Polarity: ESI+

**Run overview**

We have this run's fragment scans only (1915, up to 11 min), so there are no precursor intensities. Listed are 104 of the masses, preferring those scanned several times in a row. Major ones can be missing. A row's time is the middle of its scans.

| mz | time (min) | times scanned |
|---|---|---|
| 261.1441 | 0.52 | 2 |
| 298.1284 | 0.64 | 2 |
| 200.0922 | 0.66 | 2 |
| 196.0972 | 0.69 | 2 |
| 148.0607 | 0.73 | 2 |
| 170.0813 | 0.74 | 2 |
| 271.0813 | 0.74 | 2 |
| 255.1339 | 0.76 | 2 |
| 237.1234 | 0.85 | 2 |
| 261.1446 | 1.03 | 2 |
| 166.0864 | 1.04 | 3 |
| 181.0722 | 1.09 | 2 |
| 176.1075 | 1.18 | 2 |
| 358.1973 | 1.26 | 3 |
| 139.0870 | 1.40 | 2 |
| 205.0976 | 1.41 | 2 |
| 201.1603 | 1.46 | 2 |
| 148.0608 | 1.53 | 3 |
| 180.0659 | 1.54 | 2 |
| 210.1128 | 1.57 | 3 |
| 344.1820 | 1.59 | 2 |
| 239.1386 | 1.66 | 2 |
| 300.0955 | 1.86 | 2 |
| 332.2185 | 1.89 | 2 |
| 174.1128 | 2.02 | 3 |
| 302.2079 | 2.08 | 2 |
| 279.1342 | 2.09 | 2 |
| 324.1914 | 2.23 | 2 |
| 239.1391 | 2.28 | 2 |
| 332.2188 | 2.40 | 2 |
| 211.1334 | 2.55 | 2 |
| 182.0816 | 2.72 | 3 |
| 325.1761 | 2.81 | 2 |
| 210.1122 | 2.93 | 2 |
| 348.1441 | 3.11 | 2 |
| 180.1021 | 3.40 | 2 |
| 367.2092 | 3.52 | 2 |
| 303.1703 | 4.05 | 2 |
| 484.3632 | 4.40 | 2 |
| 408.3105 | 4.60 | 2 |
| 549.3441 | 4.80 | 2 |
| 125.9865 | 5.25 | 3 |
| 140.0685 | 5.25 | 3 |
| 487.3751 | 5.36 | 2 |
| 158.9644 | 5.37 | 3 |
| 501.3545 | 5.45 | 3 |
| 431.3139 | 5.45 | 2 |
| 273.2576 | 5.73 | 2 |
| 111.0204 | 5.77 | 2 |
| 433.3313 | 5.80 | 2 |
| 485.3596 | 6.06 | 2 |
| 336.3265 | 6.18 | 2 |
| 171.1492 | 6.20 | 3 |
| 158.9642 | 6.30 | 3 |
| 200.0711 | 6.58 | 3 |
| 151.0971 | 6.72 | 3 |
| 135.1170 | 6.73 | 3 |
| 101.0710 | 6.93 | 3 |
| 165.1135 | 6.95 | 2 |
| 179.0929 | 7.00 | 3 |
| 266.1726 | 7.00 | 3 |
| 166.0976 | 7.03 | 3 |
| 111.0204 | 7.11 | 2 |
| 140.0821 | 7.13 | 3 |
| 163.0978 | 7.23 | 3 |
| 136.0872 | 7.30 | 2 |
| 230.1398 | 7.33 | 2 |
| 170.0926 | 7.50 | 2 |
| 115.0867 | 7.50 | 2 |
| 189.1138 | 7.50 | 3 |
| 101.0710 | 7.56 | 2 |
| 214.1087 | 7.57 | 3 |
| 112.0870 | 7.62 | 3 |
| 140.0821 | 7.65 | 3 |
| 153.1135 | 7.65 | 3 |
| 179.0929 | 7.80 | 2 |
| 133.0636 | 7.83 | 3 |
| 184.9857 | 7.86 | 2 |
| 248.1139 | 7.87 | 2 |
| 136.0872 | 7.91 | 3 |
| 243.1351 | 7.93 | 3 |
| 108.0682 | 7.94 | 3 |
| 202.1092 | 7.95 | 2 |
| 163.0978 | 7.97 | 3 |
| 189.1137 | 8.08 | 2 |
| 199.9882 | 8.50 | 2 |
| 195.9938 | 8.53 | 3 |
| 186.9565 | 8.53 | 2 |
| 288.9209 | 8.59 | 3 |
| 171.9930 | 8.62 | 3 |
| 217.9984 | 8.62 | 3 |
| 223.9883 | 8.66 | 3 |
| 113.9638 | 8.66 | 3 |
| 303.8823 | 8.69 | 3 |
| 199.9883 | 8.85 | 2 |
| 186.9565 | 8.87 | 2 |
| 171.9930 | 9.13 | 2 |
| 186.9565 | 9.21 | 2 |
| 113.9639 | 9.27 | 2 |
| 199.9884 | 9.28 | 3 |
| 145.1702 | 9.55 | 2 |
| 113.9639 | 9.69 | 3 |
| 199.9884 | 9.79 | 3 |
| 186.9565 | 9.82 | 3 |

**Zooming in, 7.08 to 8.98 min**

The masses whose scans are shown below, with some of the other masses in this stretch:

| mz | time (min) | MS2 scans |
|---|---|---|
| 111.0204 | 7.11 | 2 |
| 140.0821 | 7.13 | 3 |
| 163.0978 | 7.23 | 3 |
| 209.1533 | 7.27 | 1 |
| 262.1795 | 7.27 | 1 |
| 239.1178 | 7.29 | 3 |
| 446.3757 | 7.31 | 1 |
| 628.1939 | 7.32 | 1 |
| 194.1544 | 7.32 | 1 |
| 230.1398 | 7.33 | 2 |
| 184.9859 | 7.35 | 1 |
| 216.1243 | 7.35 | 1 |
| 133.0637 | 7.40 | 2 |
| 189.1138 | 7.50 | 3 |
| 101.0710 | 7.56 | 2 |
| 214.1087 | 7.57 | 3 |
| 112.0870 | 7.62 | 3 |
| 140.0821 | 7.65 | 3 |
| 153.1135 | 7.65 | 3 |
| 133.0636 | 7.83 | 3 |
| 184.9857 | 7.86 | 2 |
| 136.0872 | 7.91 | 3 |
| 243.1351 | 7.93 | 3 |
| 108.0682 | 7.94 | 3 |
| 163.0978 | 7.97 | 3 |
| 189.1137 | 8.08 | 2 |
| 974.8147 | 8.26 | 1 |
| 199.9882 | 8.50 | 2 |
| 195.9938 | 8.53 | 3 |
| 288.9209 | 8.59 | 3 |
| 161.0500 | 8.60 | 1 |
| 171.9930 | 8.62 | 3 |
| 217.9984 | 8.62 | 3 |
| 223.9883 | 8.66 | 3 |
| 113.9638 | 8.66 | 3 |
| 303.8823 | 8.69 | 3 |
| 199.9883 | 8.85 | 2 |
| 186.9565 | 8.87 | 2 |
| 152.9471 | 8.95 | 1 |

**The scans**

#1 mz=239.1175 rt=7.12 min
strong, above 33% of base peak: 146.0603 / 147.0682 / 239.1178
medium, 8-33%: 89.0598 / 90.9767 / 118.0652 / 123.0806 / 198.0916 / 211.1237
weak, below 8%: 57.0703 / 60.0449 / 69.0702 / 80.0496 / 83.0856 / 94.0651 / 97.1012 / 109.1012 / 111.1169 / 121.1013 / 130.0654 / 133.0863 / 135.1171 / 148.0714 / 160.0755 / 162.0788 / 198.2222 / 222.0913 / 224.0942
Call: Ion C15H15N2O+, likely [M+H]+ of C15H14N2O; structure open. A better scan would help confirm this. Estimated probability 0.83.
Annotated peaks:
239.1178 = C15H15N2O+ precursor
224.0942 = C14H12N2O+•
222.0913 = C15H12NO+ loss of NH3
211.1237 = C14H15N2+ loss of CO
198.0916 = C13H12NO+ loss of C2H3N
160.0755 = C10H10NO+ loss of C5H5N
147.0682 = C9H9NO+•
146.0603 = C9H8NO+ loss of C6H7N
130.0654 = C9H8N+
123.0806 = C8H11O+
118.0652 = C8H8N+
94.0651 = C6H8N+
80.0496 = C5H6N+
69.0702 = C5H9+
60.0449 = C2H6NO+
57.0703 = C4H9+
Structure candidates for C15H14N2O [M+H]+, most likely first:
1-methyl-3-(pyridin-4-ylmethyl)-3H-indol-2-one, CN1C(=O)C(Cc2ccncc2)c2ccccc21, p=8%
1-methyl-3-(pyridin-3-ylmethyl)-3H-indol-2-one, CN1C(=O)C(Cc2cccnc2)c2ccccc21, p=3%
not listed, p=89%

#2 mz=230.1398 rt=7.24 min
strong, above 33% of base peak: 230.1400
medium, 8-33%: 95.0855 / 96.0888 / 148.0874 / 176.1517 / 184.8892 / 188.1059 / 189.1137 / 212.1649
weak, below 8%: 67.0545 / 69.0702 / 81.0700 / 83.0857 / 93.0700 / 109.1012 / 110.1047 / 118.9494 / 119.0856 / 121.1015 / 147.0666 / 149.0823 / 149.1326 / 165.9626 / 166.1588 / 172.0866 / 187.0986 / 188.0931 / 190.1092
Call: Ion formula probably C12H16N5+. This spectrum alone may not be enough to confirm it. Estimated probability 0.84.
Annotated peaks:
230.1400 = C12H16N5+ precursor
190.1092 = C9H12N5+ loss of C3H4
189.1137 = C10H13N4+ loss of C2H3N
188.1059 = C10H12N4+•
188.0931 = C9H10N5+ loss of C3H6
187.0986 = C10H11N4+ loss of C2H5N
172.0866 = C10H10N3+ loss of C2H6N2
149.0823 = C7H9N4+ loss of C5H7N
148.0874 = C8H10N3+ loss of C4H6N2
147.0666 = C7H7N4+ loss of C5H9N
121.1015 = C9H13+
119.0856 = C9H11+
109.1012 = C8H13+
95.0855 = C7H11+
93.0700 = C7H9+
83.0857 = C6H11+
81.0700 = C6H9+
69.0702 = C5H9+
67.0545 = C5H7+

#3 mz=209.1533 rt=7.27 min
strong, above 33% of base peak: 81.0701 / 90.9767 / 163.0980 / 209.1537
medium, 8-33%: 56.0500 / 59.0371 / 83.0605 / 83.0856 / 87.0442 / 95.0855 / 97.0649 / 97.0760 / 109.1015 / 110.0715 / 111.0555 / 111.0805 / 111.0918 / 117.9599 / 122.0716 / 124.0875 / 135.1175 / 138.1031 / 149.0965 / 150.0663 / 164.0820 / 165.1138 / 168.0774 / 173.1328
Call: Ion formula probably C13H21O2+.

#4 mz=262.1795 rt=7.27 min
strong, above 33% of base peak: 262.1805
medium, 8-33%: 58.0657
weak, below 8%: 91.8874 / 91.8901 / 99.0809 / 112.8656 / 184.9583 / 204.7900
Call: Ion formula probably C16H24NO2+. A better scan would help confirm this.

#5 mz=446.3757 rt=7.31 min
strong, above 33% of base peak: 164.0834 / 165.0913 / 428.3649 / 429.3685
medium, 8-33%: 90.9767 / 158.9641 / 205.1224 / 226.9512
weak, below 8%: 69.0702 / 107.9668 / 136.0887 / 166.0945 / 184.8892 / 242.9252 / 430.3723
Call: Losses from the precursor: H2O to 428.3649. Low-mass fragments fit 165.0913 C10H13O2+, 69.0702 C5H9+. Tentative formulas, best first: C25H53NO3P+, score 0.21; C27H48N3O2+, score 0.13. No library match.

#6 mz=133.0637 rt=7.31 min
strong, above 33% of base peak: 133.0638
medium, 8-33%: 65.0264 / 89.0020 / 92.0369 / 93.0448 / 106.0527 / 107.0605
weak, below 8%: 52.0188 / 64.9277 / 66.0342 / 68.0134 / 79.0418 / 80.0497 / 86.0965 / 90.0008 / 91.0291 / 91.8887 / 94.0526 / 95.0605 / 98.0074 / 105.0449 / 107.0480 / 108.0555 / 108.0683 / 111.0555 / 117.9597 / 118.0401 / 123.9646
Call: Losses from the precursor: HCN to 106.0527. Low-mass fragments fit 118.0401 C6H4N3+, 105.0449 C6H5N2+, 93.0448 C5H5N2+, 91.0291 C5H3N2+, 86.0965 C5H12N+, 66.0342 C4H4N+. Commonly read as 86.0965 (leucine or isoleucine immonium), though other structures fit. No formula scored well. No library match.

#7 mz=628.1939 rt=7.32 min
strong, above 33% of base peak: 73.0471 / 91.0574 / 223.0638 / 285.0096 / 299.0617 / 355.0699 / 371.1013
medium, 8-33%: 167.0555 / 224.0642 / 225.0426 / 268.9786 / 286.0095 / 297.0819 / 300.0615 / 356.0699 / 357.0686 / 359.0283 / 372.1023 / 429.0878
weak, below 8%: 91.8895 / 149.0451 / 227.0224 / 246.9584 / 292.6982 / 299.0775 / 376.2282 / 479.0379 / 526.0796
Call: Reads as siloxane background ion. Estimated probability 0.95.

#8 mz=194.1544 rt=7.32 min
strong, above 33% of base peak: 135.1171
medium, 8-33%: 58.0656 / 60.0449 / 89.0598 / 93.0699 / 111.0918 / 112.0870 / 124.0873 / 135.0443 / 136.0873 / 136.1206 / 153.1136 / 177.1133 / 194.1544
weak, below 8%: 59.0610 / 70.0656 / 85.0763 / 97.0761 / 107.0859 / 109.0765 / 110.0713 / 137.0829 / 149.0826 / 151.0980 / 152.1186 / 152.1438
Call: Ion formula probably C12H20NO+. This spectrum alone may not be enough to confirm it. Estimated probability 0.82.
Annotated peaks:
194.1544 = C12H20NO+ precursor
152.1438 = C10H18N+ loss of C2H2O
135.1171 = C10H15+ loss of C2H5NO
107.0859 = C8H11+ loss of C4H9NO
93.0699 = C7H9+
70.0656 = C4H8N+
60.0449 = C2H6NO+
58.0656 = C3H8N+

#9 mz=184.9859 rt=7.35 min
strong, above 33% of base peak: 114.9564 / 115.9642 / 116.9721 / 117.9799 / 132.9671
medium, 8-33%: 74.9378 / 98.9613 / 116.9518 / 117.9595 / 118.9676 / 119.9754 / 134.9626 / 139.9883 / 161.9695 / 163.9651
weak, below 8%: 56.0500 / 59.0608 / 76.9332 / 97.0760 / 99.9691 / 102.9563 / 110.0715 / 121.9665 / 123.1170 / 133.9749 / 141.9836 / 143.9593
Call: Reads as inorganic or metal-containing ion. A better scan would help confirm this. Estimated probability 0.78.

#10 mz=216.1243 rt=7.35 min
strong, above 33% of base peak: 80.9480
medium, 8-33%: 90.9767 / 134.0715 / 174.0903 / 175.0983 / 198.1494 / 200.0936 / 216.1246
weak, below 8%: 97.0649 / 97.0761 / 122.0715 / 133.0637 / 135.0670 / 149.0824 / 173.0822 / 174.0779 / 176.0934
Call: Ion formula probably C11H14N5+. This ion alone may not settle the call. Much of the strong signal is not assigned to this ion.

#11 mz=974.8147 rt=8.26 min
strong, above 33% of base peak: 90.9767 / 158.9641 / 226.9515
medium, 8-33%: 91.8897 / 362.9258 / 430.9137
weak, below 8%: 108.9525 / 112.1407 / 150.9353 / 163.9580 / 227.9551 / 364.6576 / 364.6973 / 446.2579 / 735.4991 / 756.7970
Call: Reads as salt cluster ion. Estimated probability 0.88.

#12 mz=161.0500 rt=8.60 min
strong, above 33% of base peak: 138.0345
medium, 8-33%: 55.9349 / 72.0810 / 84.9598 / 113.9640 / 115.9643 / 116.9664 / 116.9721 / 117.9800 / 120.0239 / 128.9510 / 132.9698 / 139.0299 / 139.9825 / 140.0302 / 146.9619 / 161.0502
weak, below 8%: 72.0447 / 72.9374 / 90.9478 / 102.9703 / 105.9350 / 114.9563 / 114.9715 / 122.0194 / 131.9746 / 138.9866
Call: Low-mass fragments fit 72.0447 C3H6NO+. No formula scored well. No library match.

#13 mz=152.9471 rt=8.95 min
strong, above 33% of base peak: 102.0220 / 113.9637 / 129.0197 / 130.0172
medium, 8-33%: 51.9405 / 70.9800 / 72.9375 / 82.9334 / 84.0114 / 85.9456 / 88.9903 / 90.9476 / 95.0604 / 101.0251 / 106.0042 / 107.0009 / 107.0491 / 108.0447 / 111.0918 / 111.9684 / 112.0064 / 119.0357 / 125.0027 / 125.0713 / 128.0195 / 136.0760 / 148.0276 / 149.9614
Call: No formula scored well. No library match.

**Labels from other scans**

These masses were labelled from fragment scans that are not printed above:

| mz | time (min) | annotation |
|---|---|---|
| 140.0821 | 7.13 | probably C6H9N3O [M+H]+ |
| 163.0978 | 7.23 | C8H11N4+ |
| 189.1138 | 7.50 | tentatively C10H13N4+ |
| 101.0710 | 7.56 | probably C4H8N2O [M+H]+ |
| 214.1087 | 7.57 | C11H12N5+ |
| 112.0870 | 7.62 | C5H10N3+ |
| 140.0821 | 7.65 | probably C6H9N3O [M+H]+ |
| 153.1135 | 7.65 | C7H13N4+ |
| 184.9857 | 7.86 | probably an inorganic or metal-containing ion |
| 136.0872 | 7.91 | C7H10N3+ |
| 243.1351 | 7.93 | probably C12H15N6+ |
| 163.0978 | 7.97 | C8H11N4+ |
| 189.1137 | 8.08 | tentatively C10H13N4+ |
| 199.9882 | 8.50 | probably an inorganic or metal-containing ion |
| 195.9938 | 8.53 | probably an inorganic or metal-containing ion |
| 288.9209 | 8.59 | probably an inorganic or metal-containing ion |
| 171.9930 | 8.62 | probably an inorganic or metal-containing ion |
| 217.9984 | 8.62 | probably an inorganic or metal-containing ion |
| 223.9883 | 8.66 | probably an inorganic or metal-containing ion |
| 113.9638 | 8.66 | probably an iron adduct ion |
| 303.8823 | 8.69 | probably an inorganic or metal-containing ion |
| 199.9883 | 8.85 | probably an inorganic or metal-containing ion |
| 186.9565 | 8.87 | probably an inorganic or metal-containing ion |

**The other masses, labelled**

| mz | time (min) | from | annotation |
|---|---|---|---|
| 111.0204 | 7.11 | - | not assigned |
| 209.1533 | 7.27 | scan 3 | tentatively C13H21O2+ |
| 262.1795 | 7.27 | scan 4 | tentatively C16H24NO2+ |
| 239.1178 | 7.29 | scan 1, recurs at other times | probably C15H14N2O [M+H]+ (perhaps background, or a peak's tail) |
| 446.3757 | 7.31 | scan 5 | not assigned |
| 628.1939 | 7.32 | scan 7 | probably a siloxane background ion |
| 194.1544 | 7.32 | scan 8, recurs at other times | tentatively C12H20NO+ (perhaps background, or a peak's tail) |
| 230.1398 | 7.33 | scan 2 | tentatively C12H16N5+ |
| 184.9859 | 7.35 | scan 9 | probably an inorganic or metal-containing ion |
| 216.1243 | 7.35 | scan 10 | tentatively C11H14N5+ (the spectrum may be mixed) |
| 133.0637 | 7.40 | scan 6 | not assigned |
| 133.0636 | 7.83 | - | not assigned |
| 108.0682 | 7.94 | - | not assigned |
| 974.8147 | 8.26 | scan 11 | probably a salt cluster ion |
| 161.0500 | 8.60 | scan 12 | not assigned |
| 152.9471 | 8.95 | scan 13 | not assigned |